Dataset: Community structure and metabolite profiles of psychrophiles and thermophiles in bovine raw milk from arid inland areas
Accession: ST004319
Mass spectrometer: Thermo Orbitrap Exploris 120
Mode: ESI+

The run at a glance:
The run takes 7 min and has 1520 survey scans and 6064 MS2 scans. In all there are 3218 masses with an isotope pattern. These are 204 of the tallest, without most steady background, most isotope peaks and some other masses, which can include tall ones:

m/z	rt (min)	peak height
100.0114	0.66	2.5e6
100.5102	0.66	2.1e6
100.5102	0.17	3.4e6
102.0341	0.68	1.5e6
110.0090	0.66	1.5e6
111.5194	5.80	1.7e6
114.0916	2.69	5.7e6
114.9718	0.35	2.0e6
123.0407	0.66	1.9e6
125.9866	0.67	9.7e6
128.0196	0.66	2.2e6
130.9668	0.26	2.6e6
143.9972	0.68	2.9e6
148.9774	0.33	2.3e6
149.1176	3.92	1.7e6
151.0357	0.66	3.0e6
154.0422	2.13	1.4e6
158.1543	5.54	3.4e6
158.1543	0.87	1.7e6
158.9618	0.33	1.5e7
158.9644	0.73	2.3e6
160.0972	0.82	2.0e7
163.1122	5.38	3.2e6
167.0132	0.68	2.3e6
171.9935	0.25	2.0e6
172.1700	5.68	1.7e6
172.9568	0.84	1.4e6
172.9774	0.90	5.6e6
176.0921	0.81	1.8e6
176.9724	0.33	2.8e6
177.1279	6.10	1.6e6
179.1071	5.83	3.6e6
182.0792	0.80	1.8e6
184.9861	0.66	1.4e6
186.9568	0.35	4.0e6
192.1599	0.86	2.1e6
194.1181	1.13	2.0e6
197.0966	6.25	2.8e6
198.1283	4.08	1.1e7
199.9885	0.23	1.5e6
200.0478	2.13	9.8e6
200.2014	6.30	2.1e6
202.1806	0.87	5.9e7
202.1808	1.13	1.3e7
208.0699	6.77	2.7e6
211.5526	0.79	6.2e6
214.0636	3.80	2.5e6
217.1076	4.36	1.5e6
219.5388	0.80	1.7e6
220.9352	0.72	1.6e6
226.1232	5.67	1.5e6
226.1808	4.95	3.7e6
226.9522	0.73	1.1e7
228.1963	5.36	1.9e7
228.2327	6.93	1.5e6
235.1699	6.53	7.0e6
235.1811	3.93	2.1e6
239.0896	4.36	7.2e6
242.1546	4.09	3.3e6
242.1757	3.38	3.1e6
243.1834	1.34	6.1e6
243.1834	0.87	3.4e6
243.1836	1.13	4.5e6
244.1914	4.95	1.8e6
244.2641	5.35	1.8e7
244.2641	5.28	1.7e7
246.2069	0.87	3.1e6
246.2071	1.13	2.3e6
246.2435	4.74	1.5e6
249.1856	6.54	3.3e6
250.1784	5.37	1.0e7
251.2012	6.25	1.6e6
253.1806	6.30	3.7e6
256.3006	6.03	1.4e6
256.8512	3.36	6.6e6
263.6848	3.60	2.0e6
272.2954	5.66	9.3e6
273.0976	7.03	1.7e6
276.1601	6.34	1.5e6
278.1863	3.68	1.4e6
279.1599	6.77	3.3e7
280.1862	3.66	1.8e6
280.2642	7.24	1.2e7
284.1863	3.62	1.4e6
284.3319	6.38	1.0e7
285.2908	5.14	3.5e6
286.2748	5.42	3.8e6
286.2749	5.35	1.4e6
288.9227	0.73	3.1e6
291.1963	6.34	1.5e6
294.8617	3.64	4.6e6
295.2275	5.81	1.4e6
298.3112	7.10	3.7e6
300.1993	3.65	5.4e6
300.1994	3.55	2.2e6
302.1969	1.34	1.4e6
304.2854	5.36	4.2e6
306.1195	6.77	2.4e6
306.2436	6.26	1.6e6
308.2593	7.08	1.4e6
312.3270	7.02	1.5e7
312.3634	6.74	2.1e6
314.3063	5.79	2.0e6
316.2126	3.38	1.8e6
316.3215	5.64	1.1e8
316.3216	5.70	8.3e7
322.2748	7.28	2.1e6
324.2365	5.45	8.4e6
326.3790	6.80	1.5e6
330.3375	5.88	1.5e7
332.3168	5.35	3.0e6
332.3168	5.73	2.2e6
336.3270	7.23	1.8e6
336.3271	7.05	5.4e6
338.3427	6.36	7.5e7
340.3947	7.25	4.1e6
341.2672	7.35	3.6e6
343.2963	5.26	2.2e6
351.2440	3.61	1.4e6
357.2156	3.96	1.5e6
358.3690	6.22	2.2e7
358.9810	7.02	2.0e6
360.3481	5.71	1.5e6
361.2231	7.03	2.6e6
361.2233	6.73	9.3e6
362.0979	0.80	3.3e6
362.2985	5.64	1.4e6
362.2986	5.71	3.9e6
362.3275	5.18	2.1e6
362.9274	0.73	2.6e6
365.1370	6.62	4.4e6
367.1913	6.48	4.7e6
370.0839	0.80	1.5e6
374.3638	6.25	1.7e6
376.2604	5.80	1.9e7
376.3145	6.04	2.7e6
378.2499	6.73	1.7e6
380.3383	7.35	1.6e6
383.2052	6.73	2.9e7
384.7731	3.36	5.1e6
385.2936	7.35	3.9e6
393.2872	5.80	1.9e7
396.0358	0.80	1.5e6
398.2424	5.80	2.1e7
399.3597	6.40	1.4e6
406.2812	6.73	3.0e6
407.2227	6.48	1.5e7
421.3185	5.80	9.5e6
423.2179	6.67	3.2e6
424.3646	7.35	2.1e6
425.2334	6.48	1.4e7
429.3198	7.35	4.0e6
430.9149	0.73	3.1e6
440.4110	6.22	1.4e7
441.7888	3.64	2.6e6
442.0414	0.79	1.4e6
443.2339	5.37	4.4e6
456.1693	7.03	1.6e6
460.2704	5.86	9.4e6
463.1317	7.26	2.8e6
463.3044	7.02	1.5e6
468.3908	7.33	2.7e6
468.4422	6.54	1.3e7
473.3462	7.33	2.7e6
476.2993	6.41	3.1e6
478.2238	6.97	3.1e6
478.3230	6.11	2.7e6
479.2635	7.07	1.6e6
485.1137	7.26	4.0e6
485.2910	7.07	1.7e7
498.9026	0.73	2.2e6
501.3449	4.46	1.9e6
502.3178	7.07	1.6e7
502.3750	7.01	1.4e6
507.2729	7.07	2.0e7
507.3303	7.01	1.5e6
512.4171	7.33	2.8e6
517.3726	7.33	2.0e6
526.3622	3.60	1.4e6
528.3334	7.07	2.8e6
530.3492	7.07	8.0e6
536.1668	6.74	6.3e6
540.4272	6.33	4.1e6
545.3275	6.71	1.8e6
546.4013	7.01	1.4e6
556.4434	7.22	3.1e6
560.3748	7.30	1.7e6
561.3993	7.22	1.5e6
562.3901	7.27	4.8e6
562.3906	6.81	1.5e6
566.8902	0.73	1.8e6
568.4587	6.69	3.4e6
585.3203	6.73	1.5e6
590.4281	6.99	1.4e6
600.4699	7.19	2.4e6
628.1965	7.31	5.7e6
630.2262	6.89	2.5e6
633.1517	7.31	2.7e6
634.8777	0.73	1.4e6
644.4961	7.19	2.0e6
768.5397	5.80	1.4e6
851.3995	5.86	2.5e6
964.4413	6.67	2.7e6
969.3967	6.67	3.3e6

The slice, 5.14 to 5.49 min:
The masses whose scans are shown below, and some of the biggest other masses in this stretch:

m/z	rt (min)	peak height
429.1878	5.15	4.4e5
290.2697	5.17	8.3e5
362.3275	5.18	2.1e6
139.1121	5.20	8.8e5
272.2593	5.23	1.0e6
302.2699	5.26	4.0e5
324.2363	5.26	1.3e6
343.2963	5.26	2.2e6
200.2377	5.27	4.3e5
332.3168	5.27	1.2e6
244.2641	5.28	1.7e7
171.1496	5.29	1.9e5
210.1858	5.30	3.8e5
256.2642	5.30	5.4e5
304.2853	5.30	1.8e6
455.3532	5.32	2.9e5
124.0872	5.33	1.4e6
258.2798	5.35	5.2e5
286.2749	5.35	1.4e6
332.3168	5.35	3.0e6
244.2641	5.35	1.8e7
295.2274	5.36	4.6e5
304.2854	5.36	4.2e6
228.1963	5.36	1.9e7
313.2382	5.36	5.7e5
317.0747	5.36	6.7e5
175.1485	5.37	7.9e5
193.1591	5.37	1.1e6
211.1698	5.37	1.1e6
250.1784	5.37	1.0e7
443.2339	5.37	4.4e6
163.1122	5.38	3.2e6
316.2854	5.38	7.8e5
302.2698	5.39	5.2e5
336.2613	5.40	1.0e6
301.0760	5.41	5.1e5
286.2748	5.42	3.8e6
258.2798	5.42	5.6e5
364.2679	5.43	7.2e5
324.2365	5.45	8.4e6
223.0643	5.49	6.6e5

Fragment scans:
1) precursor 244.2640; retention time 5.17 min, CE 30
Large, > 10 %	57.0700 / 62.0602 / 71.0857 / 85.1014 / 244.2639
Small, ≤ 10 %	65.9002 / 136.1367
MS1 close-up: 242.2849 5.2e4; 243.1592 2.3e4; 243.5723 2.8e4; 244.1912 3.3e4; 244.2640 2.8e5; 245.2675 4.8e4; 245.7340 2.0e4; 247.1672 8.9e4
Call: The ion is C15H34NO+. Estimated probability 1.00.
Assigned peaks: 244.2639 C15H34NO+ precursor; 85.1014 C6H13+; 71.0857 C5H11+; 62.0602 C2H8NO+; 57.0700 C4H9+

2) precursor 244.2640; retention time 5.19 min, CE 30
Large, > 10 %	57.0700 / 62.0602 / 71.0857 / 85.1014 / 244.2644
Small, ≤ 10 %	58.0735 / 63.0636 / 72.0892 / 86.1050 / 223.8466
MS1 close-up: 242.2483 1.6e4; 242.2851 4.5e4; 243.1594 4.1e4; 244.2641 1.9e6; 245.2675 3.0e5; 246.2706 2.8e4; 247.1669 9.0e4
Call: The ion is C15H34NO+. Estimated probability 1.00.
Assigned peaks: 244.2644 C15H34NO+ precursor; 85.1014 C6H13+; 71.0857 C5H11+; 62.0602 C2H8NO+; 57.0700 C4H9+

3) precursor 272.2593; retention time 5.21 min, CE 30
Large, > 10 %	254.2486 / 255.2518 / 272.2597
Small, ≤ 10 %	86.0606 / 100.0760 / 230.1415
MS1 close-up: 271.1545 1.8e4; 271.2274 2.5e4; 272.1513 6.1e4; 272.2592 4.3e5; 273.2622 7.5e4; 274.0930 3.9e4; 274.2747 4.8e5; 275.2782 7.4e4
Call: The ion is C16H34NO2+. May be an in-source fragment. Estimated probability 1.00.
Assigned peaks: 272.2597 C16H34NO2+ precursor; 254.2486 C16H32NO+ loss of H2O; 100.0760 C5H10NO+; 86.0606 C4H8NO+

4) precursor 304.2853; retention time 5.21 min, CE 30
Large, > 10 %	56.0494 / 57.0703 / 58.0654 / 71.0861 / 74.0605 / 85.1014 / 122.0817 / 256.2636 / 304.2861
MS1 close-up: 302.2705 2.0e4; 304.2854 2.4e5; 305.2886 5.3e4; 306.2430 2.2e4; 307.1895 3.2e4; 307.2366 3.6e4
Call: The ion is C17H38NO3+. Estimated probability 0.96.
Assigned peaks: 304.2861 C17H38NO3+ precursor; 256.2636 C16H34NO+ loss of CH4O2; 122.0817 C4H12NO3+; 85.1014 C6H13+; 74.0605 C3H8NO+; 71.0861 C5H11+; 58.0654 C3H8N+; 57.0703 C4H9+; 56.0494 C3H6N+

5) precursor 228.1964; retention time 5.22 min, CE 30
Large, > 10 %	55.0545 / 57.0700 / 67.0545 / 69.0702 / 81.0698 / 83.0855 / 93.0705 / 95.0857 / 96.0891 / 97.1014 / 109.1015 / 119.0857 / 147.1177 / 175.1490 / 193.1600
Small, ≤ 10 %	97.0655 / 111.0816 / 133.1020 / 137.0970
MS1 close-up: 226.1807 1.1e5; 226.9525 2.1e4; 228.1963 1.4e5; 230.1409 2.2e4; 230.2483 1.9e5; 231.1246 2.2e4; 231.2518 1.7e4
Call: The ion is C13H26NO2+. Estimated probability 1.00.
Assigned peaks: 193.1600 C13H21O+ loss of H2O + NH3; 175.1490 C13H19+ loss of 2 H2O + NH3; 147.1177 C11H15+; 133.1020 C10H13+; 119.0857 C9H11+; 111.0816 C7H11O+; 109.1015 C8H13+; 97.1014 C7H13+; 97.0655 C6H9O+; 95.0857 C7H11+; 93.0705 C7H9+; 83.0855 C6H11+; 81.0698 C6H9+; 69.0702 C5H9+; 67.0545 C5H7+; 57.0700 C4H9+; 55.0545 C4H7+

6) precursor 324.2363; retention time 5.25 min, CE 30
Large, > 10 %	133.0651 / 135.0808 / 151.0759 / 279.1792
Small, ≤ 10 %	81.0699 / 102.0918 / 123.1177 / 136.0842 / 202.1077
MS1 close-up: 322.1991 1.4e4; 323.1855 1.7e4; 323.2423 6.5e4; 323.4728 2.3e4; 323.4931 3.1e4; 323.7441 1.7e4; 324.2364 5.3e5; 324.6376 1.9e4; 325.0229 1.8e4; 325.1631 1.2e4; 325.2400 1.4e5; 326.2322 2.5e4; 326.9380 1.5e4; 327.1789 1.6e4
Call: Formula C19H33NOS ([M+H]+), rings plus double bonds: 4. No structure assigned.
Assigned peaks: 279.1792 C17H27OS+ loss of C2H7N; 135.0808 C9H11O+; 133.0651 C9H9O+; 102.0918 C5H12NO+; 81.0699 C6H9+

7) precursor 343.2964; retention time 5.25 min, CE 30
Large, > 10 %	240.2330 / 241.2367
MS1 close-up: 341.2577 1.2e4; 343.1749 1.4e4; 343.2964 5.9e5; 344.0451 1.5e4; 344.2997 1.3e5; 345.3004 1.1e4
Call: The ion is C19H39N2O3+. Estimated probability 1.00. Likely class: Carboxylic acids and derivatives.
Assigned peaks: 240.2330 C15H30NO+

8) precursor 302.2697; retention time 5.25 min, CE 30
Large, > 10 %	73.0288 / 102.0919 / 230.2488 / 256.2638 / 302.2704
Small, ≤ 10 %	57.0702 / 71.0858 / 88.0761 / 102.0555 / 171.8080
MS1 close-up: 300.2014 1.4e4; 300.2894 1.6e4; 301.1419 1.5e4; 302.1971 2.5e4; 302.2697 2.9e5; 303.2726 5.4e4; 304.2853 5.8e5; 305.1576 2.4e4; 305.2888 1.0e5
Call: C17H36NO3+; most likely C17H35NO3 as [M+H]+. No structure assigned. Estimated probability 0.74.
Assigned peaks: 302.2704 C17H36NO3+ precursor; 256.2638 C16H34NO+ loss of CH2O2; 230.2488 C14H32NO+ loss of C3H4O2; 102.0919 C5H12NO+; 102.0555 C4H8NO2+; 88.0761 C4H10NO+; 73.0288 C3H5O2+; 71.0858 C5H11+; 57.0702 C4H9+

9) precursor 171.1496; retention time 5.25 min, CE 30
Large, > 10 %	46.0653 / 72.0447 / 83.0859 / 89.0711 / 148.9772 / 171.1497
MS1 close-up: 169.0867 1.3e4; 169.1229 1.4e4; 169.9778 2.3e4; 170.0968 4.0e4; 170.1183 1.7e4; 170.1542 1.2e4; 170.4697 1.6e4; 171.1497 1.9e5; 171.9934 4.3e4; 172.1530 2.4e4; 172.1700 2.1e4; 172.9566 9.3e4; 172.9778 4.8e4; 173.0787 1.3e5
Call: [M+H]+ of C9H18N2O: 3-Cyclohexyl-1,1-dimethylurea, CN(C)C(=O)NC1CCCCC1. Estimated probability 0.90.
Ranked candidates for C9H18N2O [M+H]+: 3-Cyclohexyl-1,1-dimethylurea, CN(C)C(=O)NC1CCCCC1, p=90%; not listed, p=10%
Assigned peaks: 171.1497 C9H19N2O+ precursor; 89.0711 C3H9N2O+ loss of C6H10; 83.0859 C6H11+ (piece *C1CCCCC1); 72.0447 C3H6NO+ loss of C6H13N; 46.0653 C2H8N+

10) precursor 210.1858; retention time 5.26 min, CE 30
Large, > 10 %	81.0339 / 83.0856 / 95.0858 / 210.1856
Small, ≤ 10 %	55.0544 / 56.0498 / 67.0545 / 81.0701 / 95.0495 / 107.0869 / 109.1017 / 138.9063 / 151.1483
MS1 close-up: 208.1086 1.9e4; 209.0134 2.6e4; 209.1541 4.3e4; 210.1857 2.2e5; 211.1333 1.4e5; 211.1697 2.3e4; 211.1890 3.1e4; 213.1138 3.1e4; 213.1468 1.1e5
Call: The ion is C13H24NO+. Estimated probability 1.00.
Assigned peaks: 210.1856 C13H24NO+ precursor; 151.1483 C11H19+ loss of C2H5NO; 109.1017 C8H13+; 95.0858 C7H11+; 95.0495 C6H7O+; 83.0856 C6H11+; 81.0701 C6H9+; 81.0339 C5H5O+; 67.0545 C5H7+; 56.0498 C3H6N+; 55.0544 C4H7+

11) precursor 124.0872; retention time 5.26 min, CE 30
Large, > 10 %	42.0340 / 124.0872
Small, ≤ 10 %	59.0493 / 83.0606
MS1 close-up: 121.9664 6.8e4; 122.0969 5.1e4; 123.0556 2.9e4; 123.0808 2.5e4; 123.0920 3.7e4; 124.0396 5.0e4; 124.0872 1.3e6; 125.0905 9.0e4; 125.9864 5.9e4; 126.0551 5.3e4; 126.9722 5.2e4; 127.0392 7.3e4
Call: The ion is C6H10N3+. Estimated probability 0.98.
Assigned peaks: 124.0872 C6H10N3+ precursor; 83.0606 C4H7N2+ loss of C2H3N; 42.0340 C2H4N+ loss of C4H6N2

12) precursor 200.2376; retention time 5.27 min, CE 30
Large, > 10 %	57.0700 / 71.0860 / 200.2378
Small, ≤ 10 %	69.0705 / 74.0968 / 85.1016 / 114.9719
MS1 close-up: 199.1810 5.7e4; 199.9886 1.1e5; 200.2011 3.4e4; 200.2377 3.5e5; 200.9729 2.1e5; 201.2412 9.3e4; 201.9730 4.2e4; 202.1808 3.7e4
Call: The ion is C13H30N+. Estimated probability 1.00. Likely class: Organonitrogen compounds.
Assigned peaks: 200.2378 C13H30N+ precursor; 85.1016 C6H13+; 74.0968 C4H12N+; 71.0860 C5H11+; 69.0705 C5H9+; 57.0700 C4H9+

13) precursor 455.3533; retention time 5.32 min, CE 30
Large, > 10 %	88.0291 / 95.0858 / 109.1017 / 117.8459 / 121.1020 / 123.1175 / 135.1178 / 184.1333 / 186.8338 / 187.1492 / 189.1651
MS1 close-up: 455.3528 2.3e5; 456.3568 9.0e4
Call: The ion is C30H47O3+. Estimated probability 0.98.
Ranked candidates for C30H46O3 [M+H]+: Alstonic acid B, CC(C)C1CCC2C1(C)CCC1(C)C3=CCC4C(C)(C)C(=O)C3(CCC21C)C4(C)CC(=O)O, p=11%; not listed, p=89%
Assigned peaks: 189.1651 C14H21+; 187.1492 C14H19+; 135.1178 C10H15+; 123.1175 C9H15+; 121.1020 C9H13+; 109.1017 C8H13+; 95.0858 C7H11+

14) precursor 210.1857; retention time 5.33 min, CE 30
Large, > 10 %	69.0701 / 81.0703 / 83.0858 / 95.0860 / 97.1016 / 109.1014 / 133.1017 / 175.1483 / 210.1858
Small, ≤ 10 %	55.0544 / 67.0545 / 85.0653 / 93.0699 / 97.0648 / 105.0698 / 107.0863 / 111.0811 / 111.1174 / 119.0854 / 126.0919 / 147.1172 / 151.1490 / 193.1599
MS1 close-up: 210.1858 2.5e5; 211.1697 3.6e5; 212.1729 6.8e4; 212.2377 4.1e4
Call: The ion is C13H24NO+. Estimated probability 1.00.
Assigned peaks: 210.1858 C13H24NO+ precursor; 193.1599 C13H21O+ loss of NH3; 175.1483 C13H19+ loss of H2O + NH3; 151.1490 C11H19+ loss of C2H5NO; 147.1172 C11H15+; 133.1017 C10H13+; 126.0919 C7H12NO+ loss of C6H12; 111.1174 C8H15+ loss of C5H9NO; 111.0811 C7H11O+ loss of C6H13N; 109.1014 C8H13+; 107.0863 C8H11+; 105.0698 C8H9+; 97.1016 C7H13+; 97.0648 C6H9O+; 95.0860 C7H11+; 93.0699 C7H9+; 85.0653 C5H9O+; 83.0858 C6H11+; 81.0703 C6H9+; 69.0701 C5H9+; 67.0545 C5H7+; 55.0544 C4H7+

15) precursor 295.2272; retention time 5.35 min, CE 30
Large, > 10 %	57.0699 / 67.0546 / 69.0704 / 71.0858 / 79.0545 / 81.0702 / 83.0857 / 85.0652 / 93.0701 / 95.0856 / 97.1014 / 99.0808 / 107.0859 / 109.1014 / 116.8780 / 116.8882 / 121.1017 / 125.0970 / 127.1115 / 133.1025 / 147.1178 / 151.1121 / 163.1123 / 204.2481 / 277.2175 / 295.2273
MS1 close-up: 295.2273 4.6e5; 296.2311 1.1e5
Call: The ion is C18H31O3+. Estimated probability 1.00.
Assigned peaks: 295.2273 C18H31O3+ precursor; 277.2175 C18H29O2+ loss of H2O; 163.1123 C11H15O+; 151.1121 C10H15O+; 147.1178 C11H15+; 133.1025 C10H13+; 127.1115 C8H15O+; 125.0970 C8H13O+; 121.1017 C9H13+; 109.1014 C8H13+; 107.0859 C8H11+; 99.0808 C6H11O+; 97.1014 C7H13+; 95.0856 C7H11+; 93.0701 C7H9+; 85.0652 C5H9O+; 83.0857 C6H11+; 81.0702 C6H9+; 79.0545 C6H7+; 71.0858 C5H11+; 69.0704 C5H9+; 67.0546 C5H7+; 57.0699 C4H9+

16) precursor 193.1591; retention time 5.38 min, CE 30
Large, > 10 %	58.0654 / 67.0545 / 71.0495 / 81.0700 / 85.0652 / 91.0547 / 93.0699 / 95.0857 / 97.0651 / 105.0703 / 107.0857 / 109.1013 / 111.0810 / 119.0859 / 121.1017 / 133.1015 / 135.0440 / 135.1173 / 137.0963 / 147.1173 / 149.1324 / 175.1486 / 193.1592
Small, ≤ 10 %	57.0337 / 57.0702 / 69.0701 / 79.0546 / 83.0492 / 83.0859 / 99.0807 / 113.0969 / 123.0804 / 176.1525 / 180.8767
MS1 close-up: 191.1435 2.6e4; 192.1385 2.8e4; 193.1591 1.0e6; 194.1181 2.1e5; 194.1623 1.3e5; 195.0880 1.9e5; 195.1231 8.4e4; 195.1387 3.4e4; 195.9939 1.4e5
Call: Comes out with scan 5, and the two masses fit one molecule, C13H22O2, as [M+NH4]+ there and [M+H-H2O]+ here. That would make the ion C13H21O+.
Assigned peaks: 193.1592 C13H21O+ precursor; 175.1486 C13H19+ loss of H2O; 149.1324 C11H17+ loss of C2H4O; 147.1173 C11H15+ loss of C2H6O; 137.0963 C9H13O+ loss of C4H8; 135.1173 C10H15+ loss of C3H6O; 133.1015 C10H13+ loss of C3H8O; 123.0804 C8H11O+ loss of C5H10; 121.1017 C9H13+ loss of C4H8O; 119.0859 C9H11+ loss of C4H10O; 113.0969 C7H13O+ loss of C6H8; 111.0810 C7H11O+ loss of C6H10; 109.1013 C8H13+ loss of C5H8O; 107.0857 C8H11+ loss of C5H10O; 105.0703 C8H9+ loss of C5H12O; 99.0807 C6H11O+ loss of C7H10; 97.0651 C6H9O+ loss of C7H12; 95.0857 C7H11+ loss of C6H10O; 93.0699 C7H9+; 91.0547 C7H7+; 85.0652 C5H9O+; 83.0859 C6H11+; 83.0492 C5H7O+; 81.0700 C6H9+; 79.0546 C6H7+; 71.0495 C4H7O+; 69.0701 C5H9+; 67.0545 C5H7+; 57.0702 C4H9+; 57.0337 C3H5O+

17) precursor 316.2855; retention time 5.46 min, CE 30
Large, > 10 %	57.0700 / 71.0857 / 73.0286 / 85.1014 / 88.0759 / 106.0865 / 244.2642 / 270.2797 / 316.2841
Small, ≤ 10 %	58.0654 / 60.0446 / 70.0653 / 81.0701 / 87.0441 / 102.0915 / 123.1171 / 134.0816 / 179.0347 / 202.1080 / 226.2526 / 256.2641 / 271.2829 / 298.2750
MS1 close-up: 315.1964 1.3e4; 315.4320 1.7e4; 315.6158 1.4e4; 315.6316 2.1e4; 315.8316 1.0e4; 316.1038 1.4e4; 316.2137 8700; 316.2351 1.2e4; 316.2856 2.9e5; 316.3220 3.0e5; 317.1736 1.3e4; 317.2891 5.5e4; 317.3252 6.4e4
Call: The ion is C18H38NO3+. Estimated probability 0.96.
Assigned peaks: 316.2841 C18H38NO3+ precursor; 298.2750 C18H36NO2+ loss of H2O; 270.2797 C17H36NO+ loss of CH2O2; 256.2641 C16H34NO+ loss of C2H4O2; 244.2642 C15H34NO+ loss of C3H4O2; 134.0816 C5H12NO3+; 123.1171 C9H15+; 106.0865 C4H12NO2+; 102.0915 C5H12NO+; 88.0759 C4H10NO+; 87.0441 C4H7O2+; 85.1014 C6H13+; 81.0701 C6H9+; 73.0286 C3H5O2+; 71.0857 C5H11+; 70.0653 C4H8N+; 60.0446 C2H6NO+; 58.0654 C3H8N+; 57.0700 C4H9+

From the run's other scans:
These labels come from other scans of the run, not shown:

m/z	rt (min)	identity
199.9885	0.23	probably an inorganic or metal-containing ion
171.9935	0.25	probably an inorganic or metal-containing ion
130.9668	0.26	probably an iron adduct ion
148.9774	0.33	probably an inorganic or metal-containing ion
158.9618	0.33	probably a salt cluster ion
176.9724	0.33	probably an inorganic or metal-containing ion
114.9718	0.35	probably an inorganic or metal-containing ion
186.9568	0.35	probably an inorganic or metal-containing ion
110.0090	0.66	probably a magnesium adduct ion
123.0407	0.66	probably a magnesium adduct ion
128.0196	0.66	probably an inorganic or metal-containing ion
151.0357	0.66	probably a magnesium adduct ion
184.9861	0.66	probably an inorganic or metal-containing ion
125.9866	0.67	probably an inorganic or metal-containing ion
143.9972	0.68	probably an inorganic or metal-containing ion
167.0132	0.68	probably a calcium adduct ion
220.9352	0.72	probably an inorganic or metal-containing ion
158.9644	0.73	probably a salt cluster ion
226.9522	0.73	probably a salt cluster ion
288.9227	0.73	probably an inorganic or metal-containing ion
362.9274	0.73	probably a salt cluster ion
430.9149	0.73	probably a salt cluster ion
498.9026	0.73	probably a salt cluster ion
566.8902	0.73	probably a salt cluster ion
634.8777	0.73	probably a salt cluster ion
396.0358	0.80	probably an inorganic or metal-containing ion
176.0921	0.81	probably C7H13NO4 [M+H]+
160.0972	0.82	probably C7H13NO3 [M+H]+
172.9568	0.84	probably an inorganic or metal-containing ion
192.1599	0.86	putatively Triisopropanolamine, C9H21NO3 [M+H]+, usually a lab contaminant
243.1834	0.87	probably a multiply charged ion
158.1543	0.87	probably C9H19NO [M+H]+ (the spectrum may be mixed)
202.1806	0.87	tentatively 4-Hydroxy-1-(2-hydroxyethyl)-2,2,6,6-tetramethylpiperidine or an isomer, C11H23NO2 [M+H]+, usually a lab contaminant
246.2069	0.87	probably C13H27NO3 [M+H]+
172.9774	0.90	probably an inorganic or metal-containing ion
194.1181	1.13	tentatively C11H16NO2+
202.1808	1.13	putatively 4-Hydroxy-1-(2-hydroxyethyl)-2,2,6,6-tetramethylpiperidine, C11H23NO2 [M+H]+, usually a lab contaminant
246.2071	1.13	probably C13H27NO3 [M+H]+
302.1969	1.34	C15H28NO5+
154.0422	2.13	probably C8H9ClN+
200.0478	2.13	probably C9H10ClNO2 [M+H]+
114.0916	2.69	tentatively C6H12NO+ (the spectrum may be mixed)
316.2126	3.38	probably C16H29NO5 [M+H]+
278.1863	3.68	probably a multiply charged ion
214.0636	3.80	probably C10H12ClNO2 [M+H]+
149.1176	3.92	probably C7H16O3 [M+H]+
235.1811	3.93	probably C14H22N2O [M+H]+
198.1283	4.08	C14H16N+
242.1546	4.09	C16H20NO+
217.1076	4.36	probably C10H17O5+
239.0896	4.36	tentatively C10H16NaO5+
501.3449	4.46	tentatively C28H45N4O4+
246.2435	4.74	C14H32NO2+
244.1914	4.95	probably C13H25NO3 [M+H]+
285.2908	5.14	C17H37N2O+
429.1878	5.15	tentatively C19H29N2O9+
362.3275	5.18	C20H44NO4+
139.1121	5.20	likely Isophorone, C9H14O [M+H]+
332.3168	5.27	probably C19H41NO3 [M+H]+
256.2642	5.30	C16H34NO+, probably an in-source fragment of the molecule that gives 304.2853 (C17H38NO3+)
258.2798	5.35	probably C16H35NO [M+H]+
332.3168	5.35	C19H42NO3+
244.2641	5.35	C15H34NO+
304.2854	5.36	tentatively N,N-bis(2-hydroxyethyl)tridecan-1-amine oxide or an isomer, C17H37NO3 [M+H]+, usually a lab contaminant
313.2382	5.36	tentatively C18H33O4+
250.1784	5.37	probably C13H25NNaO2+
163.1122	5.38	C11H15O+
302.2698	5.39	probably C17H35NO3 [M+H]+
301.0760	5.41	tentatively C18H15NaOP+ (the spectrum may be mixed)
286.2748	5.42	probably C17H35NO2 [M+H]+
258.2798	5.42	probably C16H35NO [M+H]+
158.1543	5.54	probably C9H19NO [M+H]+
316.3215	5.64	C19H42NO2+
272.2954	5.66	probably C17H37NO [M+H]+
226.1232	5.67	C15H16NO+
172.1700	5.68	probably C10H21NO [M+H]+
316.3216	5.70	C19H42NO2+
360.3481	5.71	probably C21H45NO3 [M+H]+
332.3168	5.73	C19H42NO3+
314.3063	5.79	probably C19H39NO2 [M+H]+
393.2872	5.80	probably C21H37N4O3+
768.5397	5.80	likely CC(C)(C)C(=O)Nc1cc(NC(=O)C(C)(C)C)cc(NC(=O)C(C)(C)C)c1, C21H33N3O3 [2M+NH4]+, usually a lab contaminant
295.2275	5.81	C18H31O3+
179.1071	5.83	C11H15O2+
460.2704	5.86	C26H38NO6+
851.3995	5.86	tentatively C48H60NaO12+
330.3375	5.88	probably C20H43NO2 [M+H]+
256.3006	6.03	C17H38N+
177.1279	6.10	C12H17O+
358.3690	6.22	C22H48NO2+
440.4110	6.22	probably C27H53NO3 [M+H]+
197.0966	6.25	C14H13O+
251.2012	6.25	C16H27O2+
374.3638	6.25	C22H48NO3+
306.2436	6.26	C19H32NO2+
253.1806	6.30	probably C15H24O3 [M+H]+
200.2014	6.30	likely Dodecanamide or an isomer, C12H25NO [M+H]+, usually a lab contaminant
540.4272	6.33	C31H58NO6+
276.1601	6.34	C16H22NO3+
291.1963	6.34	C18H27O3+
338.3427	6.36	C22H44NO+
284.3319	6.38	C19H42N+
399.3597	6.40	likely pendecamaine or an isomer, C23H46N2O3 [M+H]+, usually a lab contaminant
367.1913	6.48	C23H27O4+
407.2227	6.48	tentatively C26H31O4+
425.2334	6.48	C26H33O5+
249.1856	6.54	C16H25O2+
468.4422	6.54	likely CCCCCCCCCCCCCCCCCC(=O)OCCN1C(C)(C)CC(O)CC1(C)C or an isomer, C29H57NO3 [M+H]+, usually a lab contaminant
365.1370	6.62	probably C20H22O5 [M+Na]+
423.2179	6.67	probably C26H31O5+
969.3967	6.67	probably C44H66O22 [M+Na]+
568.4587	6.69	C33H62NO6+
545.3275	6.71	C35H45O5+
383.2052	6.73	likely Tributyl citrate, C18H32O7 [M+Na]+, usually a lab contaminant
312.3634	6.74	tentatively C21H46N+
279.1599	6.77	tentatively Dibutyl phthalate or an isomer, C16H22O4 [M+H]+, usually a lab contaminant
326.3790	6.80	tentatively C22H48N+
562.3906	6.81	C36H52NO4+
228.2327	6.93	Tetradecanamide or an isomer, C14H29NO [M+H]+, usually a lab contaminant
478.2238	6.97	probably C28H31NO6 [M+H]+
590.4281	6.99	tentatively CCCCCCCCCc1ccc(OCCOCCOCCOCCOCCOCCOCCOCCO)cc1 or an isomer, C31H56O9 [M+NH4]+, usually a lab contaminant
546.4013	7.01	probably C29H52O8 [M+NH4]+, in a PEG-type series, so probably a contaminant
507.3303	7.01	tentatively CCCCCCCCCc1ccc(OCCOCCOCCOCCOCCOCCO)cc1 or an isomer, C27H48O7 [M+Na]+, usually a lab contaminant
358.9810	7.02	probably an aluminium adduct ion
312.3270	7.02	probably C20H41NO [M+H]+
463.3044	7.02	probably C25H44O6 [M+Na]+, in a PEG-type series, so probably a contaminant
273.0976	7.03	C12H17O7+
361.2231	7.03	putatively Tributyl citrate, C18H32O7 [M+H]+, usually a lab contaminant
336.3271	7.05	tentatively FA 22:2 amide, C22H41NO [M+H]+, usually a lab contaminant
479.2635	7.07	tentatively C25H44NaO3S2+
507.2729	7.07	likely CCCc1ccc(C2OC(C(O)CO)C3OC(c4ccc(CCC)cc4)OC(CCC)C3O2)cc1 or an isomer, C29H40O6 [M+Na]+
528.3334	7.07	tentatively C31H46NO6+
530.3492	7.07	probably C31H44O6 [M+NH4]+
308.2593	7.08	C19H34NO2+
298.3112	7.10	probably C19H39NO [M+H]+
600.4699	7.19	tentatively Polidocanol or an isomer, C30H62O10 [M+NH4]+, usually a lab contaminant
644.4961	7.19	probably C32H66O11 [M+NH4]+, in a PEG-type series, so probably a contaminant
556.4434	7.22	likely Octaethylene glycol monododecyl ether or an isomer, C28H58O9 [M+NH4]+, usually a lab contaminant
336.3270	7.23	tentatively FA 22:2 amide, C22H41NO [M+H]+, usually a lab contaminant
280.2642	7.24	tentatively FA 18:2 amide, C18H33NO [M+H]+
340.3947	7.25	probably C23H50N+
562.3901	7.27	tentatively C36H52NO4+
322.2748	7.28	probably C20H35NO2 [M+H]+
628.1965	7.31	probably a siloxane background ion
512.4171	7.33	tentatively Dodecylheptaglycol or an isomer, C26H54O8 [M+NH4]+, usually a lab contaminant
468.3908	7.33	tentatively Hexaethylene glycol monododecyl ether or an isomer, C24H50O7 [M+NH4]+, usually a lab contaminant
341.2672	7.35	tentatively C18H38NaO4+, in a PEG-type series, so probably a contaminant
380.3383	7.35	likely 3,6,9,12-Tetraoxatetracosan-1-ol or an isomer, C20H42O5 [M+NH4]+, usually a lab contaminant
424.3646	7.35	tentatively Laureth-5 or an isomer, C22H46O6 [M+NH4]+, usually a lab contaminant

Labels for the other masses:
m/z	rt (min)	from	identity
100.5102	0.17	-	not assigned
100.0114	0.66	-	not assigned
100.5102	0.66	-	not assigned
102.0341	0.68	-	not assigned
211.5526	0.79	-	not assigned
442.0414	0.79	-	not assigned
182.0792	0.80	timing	probably [M+Na]+ of the molecule that gives 160.0972 (C7H13NO3)
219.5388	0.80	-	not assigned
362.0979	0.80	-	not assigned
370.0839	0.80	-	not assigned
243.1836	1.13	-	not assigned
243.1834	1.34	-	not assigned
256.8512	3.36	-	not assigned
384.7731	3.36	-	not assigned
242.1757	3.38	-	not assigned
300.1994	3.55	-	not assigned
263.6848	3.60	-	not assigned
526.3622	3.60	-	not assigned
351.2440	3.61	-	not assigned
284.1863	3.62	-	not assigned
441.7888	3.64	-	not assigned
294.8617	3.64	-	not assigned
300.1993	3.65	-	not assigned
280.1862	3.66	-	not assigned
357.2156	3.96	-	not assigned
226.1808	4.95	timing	probably [M+H-H2O]+ of the molecule that gives 244.1914 (C13H25NO3)
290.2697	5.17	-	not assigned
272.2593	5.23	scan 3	C16H34NO2+
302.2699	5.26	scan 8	probably C17H35NO3 [M+H]+
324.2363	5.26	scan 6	probably C19H33NOS [M+H]+
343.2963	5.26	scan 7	C19H39N2O3+
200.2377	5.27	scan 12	C13H30N+
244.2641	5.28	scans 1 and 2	C15H34NO+
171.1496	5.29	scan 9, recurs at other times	3-Cyclohexyl-1,1-dimethylurea, C9H18N2O [M+H]+ (perhaps background, or a peak's tail)
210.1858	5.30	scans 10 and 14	C13H24NO+
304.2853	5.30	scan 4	C17H38NO3+
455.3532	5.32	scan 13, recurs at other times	C30H47O3+ (perhaps background, or a peak's tail)
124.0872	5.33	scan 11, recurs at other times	C6H10N3+ (perhaps background, or a peak's tail)
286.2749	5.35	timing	probably [M+H-H2O]+ of the molecule that gives 304.2854 (C17H37NO3), usually a lab contaminant
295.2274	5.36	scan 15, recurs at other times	C18H31O3+ (perhaps background, or a peak's tail)
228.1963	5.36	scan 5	C13H26NO2+, which with 211.1698, 193.1591 and 175.1485 fits [M+NH4]+ of C13H22O2
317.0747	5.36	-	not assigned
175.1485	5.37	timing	probably [M+H-2H2O]+ of the molecule that gives 228.1963 (C13H22O2)
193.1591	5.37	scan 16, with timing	probably [M+H-H2O]+ of the molecule that gives 228.1963 (C13H22O2)
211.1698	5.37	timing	probably [M+H]+ of the molecule that gives 228.1963 (C13H22O2)
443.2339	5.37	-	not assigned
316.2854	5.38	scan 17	C18H38NO3+
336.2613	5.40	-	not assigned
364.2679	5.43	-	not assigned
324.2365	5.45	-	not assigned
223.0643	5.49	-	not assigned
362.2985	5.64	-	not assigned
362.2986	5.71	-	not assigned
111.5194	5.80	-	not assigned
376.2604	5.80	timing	probably [M+H]+ of the molecule that gives 768.5397 (C21H33N3O3), usually a lab contaminant
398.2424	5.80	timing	probably [M+Na]+ of the molecule that gives 393.2872 (C21H33N3O3)
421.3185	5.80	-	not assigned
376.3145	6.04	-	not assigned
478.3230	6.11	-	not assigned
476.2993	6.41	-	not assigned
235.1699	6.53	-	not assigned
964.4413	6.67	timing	probably [M+NH4]+ of the molecule that gives 969.3967 (C44H66O22)
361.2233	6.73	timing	probably [M+H]+ of the molecule that gives 383.2052 (likely Tributyl citrate), usually a lab contaminant
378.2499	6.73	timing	probably [M+NH4]+ of the molecule that gives 383.2052 (likely Tributyl citrate), usually a lab contaminant
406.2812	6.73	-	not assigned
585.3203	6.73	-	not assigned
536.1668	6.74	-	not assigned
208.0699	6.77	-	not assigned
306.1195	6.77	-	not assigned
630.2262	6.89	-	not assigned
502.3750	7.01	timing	probably [M+NH4]+ of the molecule that gives 507.3303 (tentatively CCCCCCCCCc1ccc(OCCOCCOCCOCCOCCOCCO)cc1 or an isomer), usually a lab contaminant
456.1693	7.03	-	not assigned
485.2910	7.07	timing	probably [M+H]+ of the molecule that gives 507.2729 (C29H40O6)
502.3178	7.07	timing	probably [M+NH4]+ of the molecule that gives 507.2729 (C29H40O6)
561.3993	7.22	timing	probably [M+Na]+ of the molecule that gives 556.4434 (likely Octaethylene glycol monododecyl ether or an isomer), usually a lab contaminant
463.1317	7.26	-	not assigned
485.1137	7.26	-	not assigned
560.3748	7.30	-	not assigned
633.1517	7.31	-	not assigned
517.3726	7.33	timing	probably [M+Na]+ of the molecule that gives 512.4171 (tentatively Dodecylheptaglycol or an isomer), usually a lab contaminant
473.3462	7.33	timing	probably [M+Na]+ of the molecule that gives 468.3908 (tentatively Hexaethylene glycol monododecyl ether or an isomer), usually a lab contaminant
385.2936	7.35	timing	probably [M+Na]+ of the molecule that gives 380.3383 (likely 3,6,9,12-Tetraoxatetracosan-1-ol or an isomer), usually a lab contaminant
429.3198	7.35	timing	probably [M+Na]+ of the molecule that gives 424.3646 (tentatively Laureth-5 or an isomer), usually a lab contaminant

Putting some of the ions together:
- At 0.82 min, 2 masses probably come from one molecule, C7H13NO3: 160.0972 [M+H]+ and 182.0792 [M+Na]+.
- At 4.95 min, 2 masses probably come from one molecule, C13H25NO3: 244.1914 [M+H]+ and 226.1808 [M+H-H2O]+.
- At 5.36 min, 2 masses probably come from one molecule, tentatively N,N-bis(2-hydroxyethyl)tridecan-1-amine oxide or an isomer (C17H37NO3), usually a lab contaminant: 304.2854 [M+H]+ and 286.2749 [M+H-H2O]+.
- At 5.36 min, 4 masses probably come from one molecule, C13H22O2: 228.1963 [M+NH4]+, 211.1698 [M+H]+, 193.1591 [M+H-H2O]+ and 175.1485 [M+H-2H2O]+.
- At 5.80 min, 2 masses probably come from one molecule, likely CC(C)(C)C(=O)Nc1cc(NC(=O)C(C)(C)C)cc(NC(=O)C(C)(C)C)c1 (C21H33N3O3), usually a lab contaminant: 768.5397 [2M+NH4]+ and 376.2604 [M+H]+.
- At 5.80 min, 2 masses probably come from one molecule, C21H33N3O3: 393.2872 [M+NH4]+ and 398.2424 [M+Na]+.
- At 6.67 min, 2 masses probably come from one molecule, C44H66O22: 969.3967 [M+Na]+ and 964.4413 [M+NH4]+.
- At 6.73 min, 3 masses probably come from one molecule, likely Tributyl citrate (C18H32O7), usually a lab contaminant: 383.2052 [M+Na]+, 361.2233 [M+H]+ and 378.2499 [M+NH4]+.
- At 7.01 min, 2 masses probably come from one molecule, tentatively CCCCCCCCCc1ccc(OCCOCCOCCOCCOCCOCCO)cc1 or an isomer (C27H48O7), usually a lab contaminant: 507.3303 [M+Na]+ and 502.3750 [M+NH4]+.
- At 7.07 min, 3 masses probably come from one molecule, likely CCCc1ccc(C2OC(C(O)CO)C3OC(c4ccc(CCC)cc4)OC(CCC)C3O2)cc1 or an isomer (C29H40O6): 507.2729 [M+Na]+, 485.2910 [M+H]+ and 502.3178 [M+NH4]+.
- At 7.22 min, 2 masses probably come from one molecule, likely Octaethylene glycol monododecyl ether or an isomer (C28H58O9), usually a lab contaminant: 556.4434 [M+NH4]+ and 561.3993 [M+Na]+.
- At 7.33 min, 2 masses probably come from one molecule, tentatively Dodecylheptaglycol or an isomer (C26H54O8), usually a lab contaminant: 512.4171 [M+NH4]+ and 517.3726 [M+Na]+.
- At 7.33 min, 2 masses probably come from one molecule, tentatively Hexaethylene glycol monododecyl ether or an isomer (C24H50O7), usually a lab contaminant: 468.3908 [M+NH4]+ and 473.3462 [M+Na]+.
- At 7.35 min, 2 masses probably come from one molecule, likely 3,6,9,12-Tetraoxatetracosan-1-ol or an isomer (C20H42O5), usually a lab contaminant: 380.3383 [M+NH4]+ and 385.2936 [M+Na]+.
- At 7.35 min, 2 masses probably come from one molecule, tentatively Laureth-5 or an isomer (C22H46O6), usually a lab contaminant: 424.3646 [M+NH4]+ and 429.3198 [M+Na]+.